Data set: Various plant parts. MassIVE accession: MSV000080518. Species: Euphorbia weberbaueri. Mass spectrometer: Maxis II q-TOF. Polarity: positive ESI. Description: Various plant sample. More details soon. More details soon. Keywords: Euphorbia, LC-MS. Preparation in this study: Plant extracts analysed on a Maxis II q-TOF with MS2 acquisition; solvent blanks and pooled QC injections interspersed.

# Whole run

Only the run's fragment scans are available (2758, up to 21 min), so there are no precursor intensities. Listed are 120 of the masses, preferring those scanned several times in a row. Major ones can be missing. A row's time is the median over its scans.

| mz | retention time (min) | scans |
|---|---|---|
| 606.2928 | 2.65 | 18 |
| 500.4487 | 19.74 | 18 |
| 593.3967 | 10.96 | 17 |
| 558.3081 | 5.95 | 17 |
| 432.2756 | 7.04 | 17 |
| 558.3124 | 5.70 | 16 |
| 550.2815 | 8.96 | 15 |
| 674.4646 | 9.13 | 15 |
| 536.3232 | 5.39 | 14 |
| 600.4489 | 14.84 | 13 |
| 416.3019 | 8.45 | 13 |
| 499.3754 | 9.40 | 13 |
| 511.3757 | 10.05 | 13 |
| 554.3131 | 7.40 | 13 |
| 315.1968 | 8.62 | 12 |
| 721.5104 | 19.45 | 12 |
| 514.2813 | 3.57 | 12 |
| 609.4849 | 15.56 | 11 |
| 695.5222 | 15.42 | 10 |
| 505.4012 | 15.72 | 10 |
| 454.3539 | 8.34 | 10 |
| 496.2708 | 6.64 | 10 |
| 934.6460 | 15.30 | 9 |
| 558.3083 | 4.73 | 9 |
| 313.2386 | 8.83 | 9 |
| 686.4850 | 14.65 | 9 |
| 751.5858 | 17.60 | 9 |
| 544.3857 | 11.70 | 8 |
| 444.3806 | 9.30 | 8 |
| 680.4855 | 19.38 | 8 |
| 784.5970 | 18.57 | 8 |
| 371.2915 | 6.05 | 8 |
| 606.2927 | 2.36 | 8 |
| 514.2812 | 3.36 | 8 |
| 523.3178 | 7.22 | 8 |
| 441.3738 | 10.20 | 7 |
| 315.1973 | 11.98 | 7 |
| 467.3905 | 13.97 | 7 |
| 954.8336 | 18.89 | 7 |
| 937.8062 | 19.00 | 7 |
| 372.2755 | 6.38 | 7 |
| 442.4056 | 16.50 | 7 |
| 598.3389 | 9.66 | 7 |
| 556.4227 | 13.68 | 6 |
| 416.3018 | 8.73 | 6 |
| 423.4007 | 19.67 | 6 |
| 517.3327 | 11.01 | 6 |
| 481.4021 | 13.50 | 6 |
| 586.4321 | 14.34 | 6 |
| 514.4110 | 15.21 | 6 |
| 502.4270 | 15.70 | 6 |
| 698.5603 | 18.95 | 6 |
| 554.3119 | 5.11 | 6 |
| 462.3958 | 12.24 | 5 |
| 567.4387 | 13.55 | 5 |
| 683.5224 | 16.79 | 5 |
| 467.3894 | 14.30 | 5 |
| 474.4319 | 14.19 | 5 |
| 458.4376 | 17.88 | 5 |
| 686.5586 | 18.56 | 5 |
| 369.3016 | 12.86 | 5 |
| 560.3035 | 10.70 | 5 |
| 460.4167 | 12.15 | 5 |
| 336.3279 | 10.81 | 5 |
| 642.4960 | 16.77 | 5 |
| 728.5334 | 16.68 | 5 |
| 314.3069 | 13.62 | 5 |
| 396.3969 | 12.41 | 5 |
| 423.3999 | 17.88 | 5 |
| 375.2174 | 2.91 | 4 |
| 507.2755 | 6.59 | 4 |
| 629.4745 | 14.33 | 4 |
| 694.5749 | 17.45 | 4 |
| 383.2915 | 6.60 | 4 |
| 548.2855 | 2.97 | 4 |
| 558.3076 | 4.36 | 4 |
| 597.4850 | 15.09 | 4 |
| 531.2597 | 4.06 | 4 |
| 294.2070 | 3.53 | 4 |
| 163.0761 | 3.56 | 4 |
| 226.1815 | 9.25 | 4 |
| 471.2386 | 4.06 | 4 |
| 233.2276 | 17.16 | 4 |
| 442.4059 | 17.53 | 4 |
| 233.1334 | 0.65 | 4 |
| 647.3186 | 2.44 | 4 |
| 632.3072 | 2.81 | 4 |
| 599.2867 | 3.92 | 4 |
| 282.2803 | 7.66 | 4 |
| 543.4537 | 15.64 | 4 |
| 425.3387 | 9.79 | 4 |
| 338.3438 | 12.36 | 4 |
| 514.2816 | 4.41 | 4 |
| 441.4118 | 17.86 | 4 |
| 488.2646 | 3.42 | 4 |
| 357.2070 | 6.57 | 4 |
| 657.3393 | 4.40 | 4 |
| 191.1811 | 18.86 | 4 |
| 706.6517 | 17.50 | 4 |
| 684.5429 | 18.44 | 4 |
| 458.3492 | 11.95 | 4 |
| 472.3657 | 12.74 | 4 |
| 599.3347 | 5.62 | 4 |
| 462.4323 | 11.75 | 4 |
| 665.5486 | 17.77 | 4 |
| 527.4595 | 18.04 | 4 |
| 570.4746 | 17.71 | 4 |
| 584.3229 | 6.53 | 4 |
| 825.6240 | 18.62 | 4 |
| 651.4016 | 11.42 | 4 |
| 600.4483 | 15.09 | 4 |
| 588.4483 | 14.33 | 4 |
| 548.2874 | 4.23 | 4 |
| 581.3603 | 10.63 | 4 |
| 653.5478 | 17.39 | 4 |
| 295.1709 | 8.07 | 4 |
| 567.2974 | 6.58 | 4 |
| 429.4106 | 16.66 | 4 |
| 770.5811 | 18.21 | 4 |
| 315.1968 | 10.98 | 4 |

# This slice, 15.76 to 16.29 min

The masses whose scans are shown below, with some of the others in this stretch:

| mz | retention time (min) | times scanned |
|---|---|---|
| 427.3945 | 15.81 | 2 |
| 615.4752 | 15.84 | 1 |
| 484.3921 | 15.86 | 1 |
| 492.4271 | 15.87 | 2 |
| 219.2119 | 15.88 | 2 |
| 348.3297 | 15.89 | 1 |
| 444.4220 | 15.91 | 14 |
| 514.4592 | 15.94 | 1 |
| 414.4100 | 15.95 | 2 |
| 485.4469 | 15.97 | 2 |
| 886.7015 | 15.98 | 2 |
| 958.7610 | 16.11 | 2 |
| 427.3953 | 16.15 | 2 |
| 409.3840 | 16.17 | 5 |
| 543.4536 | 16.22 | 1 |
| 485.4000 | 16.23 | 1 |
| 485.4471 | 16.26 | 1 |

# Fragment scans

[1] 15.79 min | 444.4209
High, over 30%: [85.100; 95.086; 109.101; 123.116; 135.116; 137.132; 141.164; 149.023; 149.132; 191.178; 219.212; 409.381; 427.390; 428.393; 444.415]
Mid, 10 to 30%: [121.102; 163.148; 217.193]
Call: Ion formula probably C30H54NO+. This scan alone may not settle the call. Confidence 0.90.
Peak formulas, by exact mass: 444.415 C30H54NO+ precursor; 427.390 C30H51O+ (NH3 lost); 409.381 C30H49+ (H2O + NH3 lost); 219.212 C16H27+; 217.193 C16H25+; 191.178 C14H23+; 163.148 C12H19+; 149.132 C11H17+; 141.164 C10H21+; 137.132 C10H17+; 135.116 C10H15+; 123.116 C9H15+; 121.102 C9H13+; 109.101 C8H13+; 95.086 C7H11+; 85.100 C6H13+

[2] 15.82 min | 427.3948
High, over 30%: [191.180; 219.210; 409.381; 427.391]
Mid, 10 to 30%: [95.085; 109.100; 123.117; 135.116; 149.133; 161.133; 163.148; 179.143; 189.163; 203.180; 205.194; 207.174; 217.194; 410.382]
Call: The ion is C30H51O+. This scan alone may not settle the call. Confidence 0.92.
Peak formulas, by exact mass: 427.391 C30H51O+ precursor; 409.381 C30H49+ (H2O lost); 219.210 C16H27+; 217.194 C16H25+; 207.174 C14H23O+; 205.194 C15H25+; 203.180 C15H23+; 191.180 C14H23+; 189.163 C14H21+; 179.143 C12H19O+; 163.148 C12H19+; 161.133 C12H17+; 149.133 C11H17+; 135.116 C10H15+; 123.117 C9H15+; 109.100 C8H13+; 95.085 C7H11+

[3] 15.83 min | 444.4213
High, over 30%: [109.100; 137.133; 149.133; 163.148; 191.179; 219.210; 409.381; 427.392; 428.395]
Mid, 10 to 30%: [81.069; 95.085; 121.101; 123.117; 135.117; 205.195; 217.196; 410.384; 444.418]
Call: The ion is C30H54NO+. This scan alone may not settle the call. Confidence 0.90.
Peak formulas, by exact mass: 444.418 C30H54NO+ precursor; 427.392 C30H51O+ (NH3 lost); 409.381 C30H49+ (H2O + NH3 lost); 219.210 C16H27+; 217.196 C16H25+; 205.195 C15H25+; 191.179 C14H23+; 163.148 C12H19+; 149.133 C11H17+; 137.133 C10H17+; 135.117 C10H15+; 123.117 C9H15+; 121.101 C9H13+; 109.100 C8H13+; 95.085 C7H11+; 81.069 C6H9+

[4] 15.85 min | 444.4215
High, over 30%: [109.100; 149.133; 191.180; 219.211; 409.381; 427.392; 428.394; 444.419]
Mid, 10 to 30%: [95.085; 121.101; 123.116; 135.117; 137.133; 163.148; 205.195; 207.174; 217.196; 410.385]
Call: The ion is C30H54NO+. This scan alone may not settle the call. Confidence 0.91.
Peak formulas, by exact mass: 444.419 C30H54NO+ precursor; 427.392 C30H51O+ (NH3 lost); 409.381 C30H49+ (H2O + NH3 lost); 219.211 C16H27+; 217.196 C16H25+; 207.174 C14H23O+; 205.195 C15H25+; 191.180 C14H23+; 163.148 C12H19+; 149.133 C11H17+; 137.133 C10H17+; 135.117 C10H15+; 123.116 C9H15+; 121.101 C9H13+; 109.100 C8H13+; 95.085 C7H11+

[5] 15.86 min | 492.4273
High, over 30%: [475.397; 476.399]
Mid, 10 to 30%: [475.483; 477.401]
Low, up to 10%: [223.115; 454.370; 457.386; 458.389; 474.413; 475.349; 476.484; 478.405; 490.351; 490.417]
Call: Mass differences fit NH3 to 475.397. Ranked ion formulas (unconfirmed): C27H58NO6+, score 0.79. If C27H58NO6+: peaks explained: 475.397 C27H55O6+, 457.386 C27H53O5+. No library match.

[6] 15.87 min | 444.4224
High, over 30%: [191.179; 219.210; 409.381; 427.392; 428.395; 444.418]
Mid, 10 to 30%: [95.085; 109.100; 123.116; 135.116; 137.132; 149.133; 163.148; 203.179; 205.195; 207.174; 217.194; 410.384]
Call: The ion is C30H54NO+. Confidence 0.91. Likely class: Prenol lipids. This scan alone may not settle the call.
Peak formulas, by exact mass: 444.418 C30H54NO+ precursor; 427.392 C30H51O+ (NH3 lost); 409.381 C30H49+ (H2O + NH3 lost); 219.210 C16H27+; 217.194 C16H25+; 207.174 C14H23O+; 205.195 C15H25+; 203.179 C15H23+; 191.179 C14H23+; 163.148 C12H19+; 149.133 C11H17+; 137.132 C10H17+; 135.116 C10H15+; 123.116 C9H15+; 109.100 C8H13+; 95.085 C7H11+

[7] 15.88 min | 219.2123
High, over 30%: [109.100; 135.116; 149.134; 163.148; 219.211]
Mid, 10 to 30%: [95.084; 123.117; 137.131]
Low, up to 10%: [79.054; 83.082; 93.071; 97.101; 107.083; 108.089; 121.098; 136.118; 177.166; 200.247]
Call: The ion is C16H27+. Confidence 1.00.
Peak formulas, by exact mass: 219.211 C16H27+ precursor; 163.148 C12H19+ (C4H8 lost); 149.134 C11H17+ (C5H10 lost); 137.131 C10H17+ (C6H10 lost); 135.116 C10H15+ (C6H12 lost); 123.117 C9H15+ (C7H12 lost); 109.100 C8H13+; 97.101 C7H13+; 95.084 C7H11+; 93.071 C7H9+; 79.054 C6H7+

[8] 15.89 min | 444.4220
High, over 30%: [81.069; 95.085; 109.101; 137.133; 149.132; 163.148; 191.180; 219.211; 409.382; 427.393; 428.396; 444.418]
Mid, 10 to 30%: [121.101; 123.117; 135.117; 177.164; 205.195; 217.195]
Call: The ion is C30H54NO+. This scan alone may not settle the call. Confidence 0.91.
Peak formulas, by exact mass: 444.418 C30H54NO+ precursor; 427.393 C30H51O+ (NH3 lost); 409.382 C30H49+ (H2O + NH3 lost); 219.211 C16H27+; 217.195 C16H25+; 205.195 C15H25+; 191.180 C14H23+; 177.164 C13H21+; 163.148 C12H19+; 149.132 C11H17+; 137.133 C10H17+; 135.117 C10H15+; 123.117 C9H15+; 121.101 C9H13+; 109.101 C8H13+; 95.085 C7H11+; 81.069 C6H9+

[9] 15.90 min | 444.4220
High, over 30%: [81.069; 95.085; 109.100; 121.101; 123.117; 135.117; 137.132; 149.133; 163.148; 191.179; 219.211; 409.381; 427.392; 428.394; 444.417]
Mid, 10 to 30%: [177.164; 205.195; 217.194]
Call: Likely formula C30H50O ([M+NH4]+, ion C30H54NO+). Confidence 0.87.
Peak formulas, by exact mass: 444.417 C30H54NO+ precursor; 427.392 C30H51O+ (NH3 lost); 409.381 C30H49+ (H2O + NH3 lost); 219.211 C16H27+; 217.194 C16H25+; 205.195 C15H25+; 191.179 C14H23+; 177.164 C13H21+; 163.148 C12H19+; 149.133 C11H17+; 137.132 C10H17+; 135.117 C10H15+; 123.117 C9H15+; 121.101 C9H13+; 109.100 C8H13+; 95.085 C7H11+; 81.069 C6H9+

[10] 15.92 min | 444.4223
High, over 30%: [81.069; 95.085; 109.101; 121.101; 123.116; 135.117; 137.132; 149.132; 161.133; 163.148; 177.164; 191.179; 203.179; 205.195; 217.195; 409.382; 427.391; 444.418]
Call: The ion is C30H54NO+. Confidence 1.00.
Peak formulas, by exact mass: 444.418 C30H54NO+ precursor; 427.391 C30H51O+ (NH3 lost); 409.382 C30H49+ (H2O + NH3 lost); 217.195 C16H25+; 205.195 C15H25+; 203.179 C15H23+; 191.179 C14H23+; 177.164 C13H21+; 163.148 C12H19+; 161.133 C12H17+; 149.132 C11H17+; 137.132 C10H17+; 135.117 C10H15+; 123.116 C9H15+; 121.101 C9H13+; 109.101 C8H13+; 95.085 C7H11+; 81.069 C6H9+
Candidates, with the chance of each: 2,3-Oxidosqualene, CC(C)=CCCC(C)=CCCC(C)=CCCC=C(C)CCC=C(C)CCC1OC1(C)C as [M+NH4]+, p=26%; CC(C)=CCCC(C)(O)C1CCC2(C)C1CCC1C3(C)CCC(N)C(C)(C)C3CCC12C as [M+H]+, p=4%; something else, p=70%

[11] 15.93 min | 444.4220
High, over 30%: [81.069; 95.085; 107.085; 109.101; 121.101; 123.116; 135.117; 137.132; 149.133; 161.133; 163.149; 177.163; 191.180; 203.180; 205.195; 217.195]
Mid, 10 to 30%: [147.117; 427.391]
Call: Likely formula C30H50O ([M+NH4]+, ion C30H54NO+). Confidence 0.93.
Peak formulas, by exact mass: 427.391 C30H51O+ (NH3 lost); 217.195 C16H25+; 205.195 C15H25+; 203.180 C15H23+; 191.180 C14H23+; 177.163 C13H21+; 163.149 C12H19+; 161.133 C12H17+; 149.133 C11H17+; 147.117 C11H15+; 137.132 C10H17+; 135.117 C10H15+; 123.116 C9H15+; 121.101 C9H13+; 109.101 C8H13+; 107.085 C8H11+; 95.085 C7H11+; 81.069 C6H9+
Candidates, with the chance of each: 2,3-Oxidosqualene, CC(C)=CCCC(C)=CCCC(C)=CCCC=C(C)CCC=C(C)CCC1OC1(C)C as [M+NH4]+, p=18%; C=CC(C)(O)CCC=C(C)CCC=C(C)CCC=C(C)CCC=C(C)CCC=C(C)C as [M+NH4]+, p=4%; 12-hydroxysqualene, CC(C)=CCCC(C)=CCCC(C)=CCC(O)C=C(C)CCC=C(C)CCC=C(C)C as [M+NH4]+, p=3%; CC(C)=CCCC(C)(O)C1CCC2(C)C1CCC1C3(C)CCC(N)C(C)(C)C3CCC12C as [M+H]+, p=3%; something else, p=72%

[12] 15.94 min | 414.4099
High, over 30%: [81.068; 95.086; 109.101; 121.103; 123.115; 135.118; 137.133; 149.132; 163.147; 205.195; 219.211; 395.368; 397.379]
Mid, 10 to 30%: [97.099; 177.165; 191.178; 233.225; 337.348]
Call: The ion is C29H52N+. Confidence 0.99.
Peak formulas, by exact mass: 397.379 C29H49+ (NH3 lost); 233.225 C17H29+; 219.211 C16H27+; 205.195 C15H25+; 191.178 C14H23+; 177.165 C13H21+; 163.147 C12H19+; 149.132 C11H17+; 137.133 C10H17+; 135.118 C10H15+; 123.115 C9H15+; 109.101 C8H13+; 97.099 C7H13+; 95.086 C7H11+; 81.068 C6H9+

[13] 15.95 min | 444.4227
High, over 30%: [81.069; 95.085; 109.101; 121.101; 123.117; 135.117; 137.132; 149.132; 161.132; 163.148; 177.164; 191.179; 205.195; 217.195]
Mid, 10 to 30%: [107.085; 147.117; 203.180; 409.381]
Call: The ion is C30H54NO+. Confidence 1.00. Likely class: Prenol lipids.
Peak formulas, by exact mass: 409.381 C30H49+ (H2O + NH3 lost); 217.195 C16H25+; 205.195 C15H25+; 203.180 C15H23+; 191.179 C14H23+; 177.164 C13H21+; 163.148 C12H19+; 161.132 C12H17+; 149.132 C11H17+; 147.117 C11H15+; 137.132 C10H17+; 135.117 C10H15+; 123.117 C9H15+; 121.101 C9H13+; 109.101 C8H13+; 107.085 C8H11+; 95.085 C7H11+; 81.069 C6H9+
Candidates, with the chance of each: 2,3-Oxidosqualene, CC(C)=CCCC(C)=CCCC(C)=CCCC=C(C)CCC=C(C)CCC1OC1(C)C as [M+NH4]+, p=26%; CC(C)=CCCC(C)(O)C1CCC2(C)C1CCC1C3(C)CCC(N)C(C)(C)C3CCC12C as [M+H]+, p=4%; something else, p=70%

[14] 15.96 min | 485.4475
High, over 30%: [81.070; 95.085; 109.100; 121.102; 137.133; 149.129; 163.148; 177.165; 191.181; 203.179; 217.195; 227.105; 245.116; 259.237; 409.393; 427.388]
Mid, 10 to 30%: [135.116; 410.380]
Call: Ion formula probably C32H57N2O+. Another ion of the same compound would help confirm this. Confidence 0.80.
Peak formulas, by exact mass: 427.388 C30H51O+ (C2H6N2 lost); 410.380 C29H48N+ (C3H9NO lost); 217.195 C16H25+; 203.179 C15H23+; 191.181 C14H23+; 177.165 C13H21+; 163.148 C12H19+; 137.133 C10H17+; 135.116 C10H15+; 121.102 C9H13+; 109.100 C8H13+; 95.085 C7H11+; 81.070 C6H9+

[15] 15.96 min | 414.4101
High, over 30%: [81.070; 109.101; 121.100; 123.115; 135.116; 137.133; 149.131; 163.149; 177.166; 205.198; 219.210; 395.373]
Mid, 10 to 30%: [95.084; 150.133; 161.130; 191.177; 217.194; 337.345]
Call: Ion formula probably C29H52N+. Confidence 0.90.
Peak formulas, by exact mass: 219.210 C16H27+; 217.194 C16H25+; 191.177 C14H23+; 163.149 C12H19+; 149.131 C11H17+; 137.133 C10H17+; 135.116 C10H15+; 123.115 C9H15+; 121.100 C9H13+; 109.101 C8H13+; 95.084 C7H11+; 81.070 C6H9+

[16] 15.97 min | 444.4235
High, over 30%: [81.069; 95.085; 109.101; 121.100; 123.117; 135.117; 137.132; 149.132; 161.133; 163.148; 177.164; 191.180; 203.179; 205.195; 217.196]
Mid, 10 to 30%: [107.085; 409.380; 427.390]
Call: The ion is C30H54NO+. Confidence 1.00. Likely class: Prenol lipids.
Peak formulas, by exact mass: 427.390 C30H51O+ (NH3 lost); 409.380 C30H49+ (H2O + NH3 lost); 217.196 C16H25+; 205.195 C15H25+; 203.179 C15H23+; 191.180 C14H23+; 177.164 C13H21+; 163.148 C12H19+; 161.133 C12H17+; 149.132 C11H17+; 137.132 C10H17+; 135.117 C10H15+; 123.117 C9H15+; 121.100 C9H13+; 109.101 C8H13+; 107.085 C8H11+; 95.085 C7H11+; 81.069 C6H9+
Candidates, with the chance of each: 2,3-Oxidosqualene, CC(C)=CCCC(C)=CCCC(C)=CCCC=C(C)CCC=C(C)CCC1OC1(C)C as [M+NH4]+, p=26%; CC(C)=CCCC(C)(O)C1CCC2(C)C1CCC1C3(C)CCC(N)C(C)(C)C3CCC12C as [M+H]+, p=4%; something else, p=70%

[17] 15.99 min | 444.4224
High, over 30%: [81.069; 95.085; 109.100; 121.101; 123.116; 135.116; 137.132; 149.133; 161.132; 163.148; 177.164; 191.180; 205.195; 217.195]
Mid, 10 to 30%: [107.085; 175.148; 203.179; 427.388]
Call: The ion is C30H54NO+. Confidence 1.00.
Peak formulas, by exact mass: 427.388 C30H51O+ (NH3 lost); 217.195 C16H25+; 205.195 C15H25+; 203.179 C15H23+; 191.180 C14H23+; 177.164 C13H21+; 175.148 C13H19+; 163.148 C12H19+; 161.132 C12H17+; 149.133 C11H17+; 137.132 C10H17+; 135.116 C10H15+; 123.116 C9H15+; 121.101 C9H13+; 109.100 C8H13+; 107.085 C8H11+; 95.085 C7H11+; 81.069 C6H9+
Candidates, with the chance of each: 2,3-Oxidosqualene, CC(C)=CCCC(C)=CCCC(C)=CCCC=C(C)CCC=C(C)CCC1OC1(C)C as [M+NH4]+, p=26%; CC(C)=CCCC(C)(O)C1CCC2(C)C1CCC1C3(C)CCC(N)C(C)(C)C3CCC12C as [M+H]+, p=4%; something else, p=70%

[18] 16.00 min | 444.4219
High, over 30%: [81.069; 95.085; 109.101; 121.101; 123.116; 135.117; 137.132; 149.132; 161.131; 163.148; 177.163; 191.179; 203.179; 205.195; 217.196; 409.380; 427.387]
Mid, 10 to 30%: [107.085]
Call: The ion is C30H54NO+. Confidence 1.00.
Peak formulas, by exact mass: 409.380 C30H49+ (H2O + NH3 lost); 217.196 C16H25+; 205.195 C15H25+; 203.179 C15H23+; 191.179 C14H23+; 177.163 C13H21+; 163.148 C12H19+; 161.131 C12H17+; 149.132 C11H17+; 137.132 C10H17+; 135.117 C10H15+; 123.116 C9H15+; 121.101 C9H13+; 109.101 C8H13+; 107.085 C8H11+; 95.085 C7H11+; 81.069 C6H9+
Candidates, with the chance of each: 2,3-Oxidosqualene, CC(C)=CCCC(C)=CCCC(C)=CCCC=C(C)CCC=C(C)CCC1OC1(C)C as [M+NH4]+, p=26%; CC(C)=CCCC(C)(O)C1CCC2(C)C1CCC1C3(C)CCC(N)C(C)(C)C3CCC12C as [M+H]+, p=4%; something else, p=70%

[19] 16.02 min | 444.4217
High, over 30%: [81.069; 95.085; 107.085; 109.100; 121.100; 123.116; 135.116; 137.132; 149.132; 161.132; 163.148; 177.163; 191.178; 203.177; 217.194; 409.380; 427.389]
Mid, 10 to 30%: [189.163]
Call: Likely formula C30H50O ([M+NH4]+, ion C30H54NO+). Confidence 0.93.
Peak formulas, by exact mass: 427.389 C30H51O+ (NH3 lost); 409.380 C30H49+ (H2O + NH3 lost); 217.194 C16H25+; 203.177 C15H23+; 191.178 C14H23+; 189.163 C14H21+; 177.163 C13H21+; 163.148 C12H19+; 161.132 C12H17+; 149.132 C11H17+; 137.132 C10H17+; 135.116 C10H15+; 123.116 C9H15+; 121.100 C9H13+; 109.100 C8H13+; 107.085 C8H11+; 95.085 C7H11+; 81.069 C6H9+
Candidates, with the chance of each: 2,3-Oxidosqualene, CC(C)=CCCC(C)=CCCC(C)=CCCC=C(C)CCC=C(C)CCC1OC1(C)C as [M+NH4]+, p=18%; C=CC(C)(O)CCC=C(C)CCC=C(C)CCC=C(C)CCC=C(C)CCC=C(C)C as [M+NH4]+, p=4%; 12-hydroxysqualene, CC(C)=CCCC(C)=CCCC(C)=CCC(O)C=C(C)CCC=C(C)CCC=C(C)C as [M+NH4]+, p=3%; CC(C)=CCCC(C)(O)C1CCC2(C)C1CCC1C3(C)CCC(N)C(C)(C)C3CCC12C as [M+H]+, p=3%; something else, p=72%

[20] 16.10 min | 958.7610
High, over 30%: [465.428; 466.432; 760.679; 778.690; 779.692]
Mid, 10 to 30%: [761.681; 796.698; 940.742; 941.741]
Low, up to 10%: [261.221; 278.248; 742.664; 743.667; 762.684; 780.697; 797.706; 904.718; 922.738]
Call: Ion formula probably C54H104NO12+.
Peak formulas, by exact mass: 940.742 C54H102NO11+ (H2O lost); 922.738 C54H100NO10+ (2 H2O lost); 904.718 C54H98NO9+ (3 H2O lost); 797.706 C52H93O5+; 796.698 C48H94NO7+; 779.692 C52H91O4+; 778.690 C48H92NO6+; 760.679 C48H90NO5+; 743.667 C45H91O7+; 465.428 C30H57O3+; 278.248 C18H32NO+; 261.221 C18H29O+

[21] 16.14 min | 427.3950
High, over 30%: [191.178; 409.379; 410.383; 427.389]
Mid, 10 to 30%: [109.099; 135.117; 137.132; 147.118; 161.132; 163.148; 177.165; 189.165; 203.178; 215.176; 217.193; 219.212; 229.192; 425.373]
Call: Likely formula C30H50O ([M+H]+, ion C30H51O+). Confidence 0.92.
Peak formulas, by exact mass: 427.389 C30H51O+ precursor; 409.379 C30H49+ (H2O lost); 229.192 C17H25+; 219.212 C16H27+; 217.193 C16H25+; 203.178 C15H23+; 191.178 C14H23+; 189.165 C14H21+; 177.165 C13H21+; 163.148 C12H19+; 161.132 C12H17+; 147.118 C11H15+; 137.132 C10H17+; 135.117 C10H15+; 109.099 C8H13+

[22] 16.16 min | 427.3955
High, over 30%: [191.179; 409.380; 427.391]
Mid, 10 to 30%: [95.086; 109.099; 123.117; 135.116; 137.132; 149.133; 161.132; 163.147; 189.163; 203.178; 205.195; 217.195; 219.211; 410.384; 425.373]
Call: Likely formula C30H50O ([M+H]+, ion C30H51O+). Confidence 0.94.
Peak formulas, by exact mass: 427.391 C30H51O+ precursor; 409.380 C30H49+ (H2O lost); 219.211 C16H27+; 217.195 C16H25+; 205.195 C15H25+; 203.178 C15H23+; 191.179 C14H23+; 189.163 C14H21+; 163.147 C12H19+; 161.132 C12H17+; 149.133 C11H17+; 137.132 C10H17+; 135.116 C10H15+; 123.117 C9H15+; 109.099 C8H13+; 95.086 C7H11+

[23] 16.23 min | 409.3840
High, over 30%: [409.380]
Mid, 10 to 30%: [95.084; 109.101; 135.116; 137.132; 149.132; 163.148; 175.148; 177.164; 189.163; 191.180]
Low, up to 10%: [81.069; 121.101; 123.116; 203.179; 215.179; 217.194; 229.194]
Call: The ion is C30H49+. Confidence 1.00.
Peak formulas, by exact mass: 409.380 C30H49+ precursor; 229.194 C17H25+; 217.194 C16H25+; 215.179 C16H23+; 203.179 C15H23+; 191.180 C14H23+; 189.163 C14H21+; 177.164 C13H21+; 175.148 C13H19+; 163.148 C12H19+; 149.132 C11H17+; 137.132 C10H17+; 135.116 C10H15+; 123.116 C9H15+; 121.101 C9H13+; 109.101 C8H13+; 95.084 C7H11+; 81.069 C6H9+

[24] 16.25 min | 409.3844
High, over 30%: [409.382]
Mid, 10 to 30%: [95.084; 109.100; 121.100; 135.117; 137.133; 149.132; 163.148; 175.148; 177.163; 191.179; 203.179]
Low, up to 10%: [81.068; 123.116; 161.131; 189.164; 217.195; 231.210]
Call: The ion is C30H49+. Confidence 0.95.
Peak formulas, by exact mass: 409.382 C30H49+ precursor; 231.210 C17H27+; 217.195 C16H25+; 203.179 C15H23+; 191.179 C14H23+; 189.164 C14H21+; 177.163 C13H21+; 175.148 C13H19+; 163.148 C12H19+; 161.131 C12H17+; 149.132 C11H17+; 137.133 C10H17+; 135.117 C10H15+; 123.116 C9H15+; 121.100 C9H13+; 109.100 C8H13+; 95.084 C7H11+; 81.068 C6H9+

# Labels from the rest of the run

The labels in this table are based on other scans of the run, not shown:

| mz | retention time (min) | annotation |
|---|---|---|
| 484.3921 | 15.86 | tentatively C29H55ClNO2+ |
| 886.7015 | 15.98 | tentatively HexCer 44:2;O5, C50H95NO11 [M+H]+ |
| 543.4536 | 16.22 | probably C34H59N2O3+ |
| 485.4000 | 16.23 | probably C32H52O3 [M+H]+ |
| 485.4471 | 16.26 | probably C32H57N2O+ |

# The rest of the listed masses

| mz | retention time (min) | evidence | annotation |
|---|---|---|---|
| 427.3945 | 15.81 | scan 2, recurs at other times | probably C30H51O+ (perhaps background, or a peak's tail) |
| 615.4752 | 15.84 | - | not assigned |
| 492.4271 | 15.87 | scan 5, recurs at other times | not assigned (perhaps background, or a peak's tail) |
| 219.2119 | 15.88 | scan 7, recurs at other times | C16H27+ (perhaps background, or a peak's tail) |
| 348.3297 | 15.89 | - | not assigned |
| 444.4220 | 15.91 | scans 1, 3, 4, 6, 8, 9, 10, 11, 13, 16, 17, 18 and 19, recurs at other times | probably C30H50O [M+NH4]+ (perhaps background, or a peak's tail) |
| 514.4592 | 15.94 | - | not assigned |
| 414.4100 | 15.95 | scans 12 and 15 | C29H52N+ |
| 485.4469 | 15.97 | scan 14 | tentatively C32H57N2O+ |
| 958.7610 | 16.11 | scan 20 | tentatively C54H104NO12+ |
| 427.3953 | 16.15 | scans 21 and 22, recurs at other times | probably C30H50O [M+H]+ (perhaps background, or a peak's tail) |
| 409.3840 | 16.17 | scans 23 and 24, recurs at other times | C30H49+ (perhaps background, or a peak's tail) |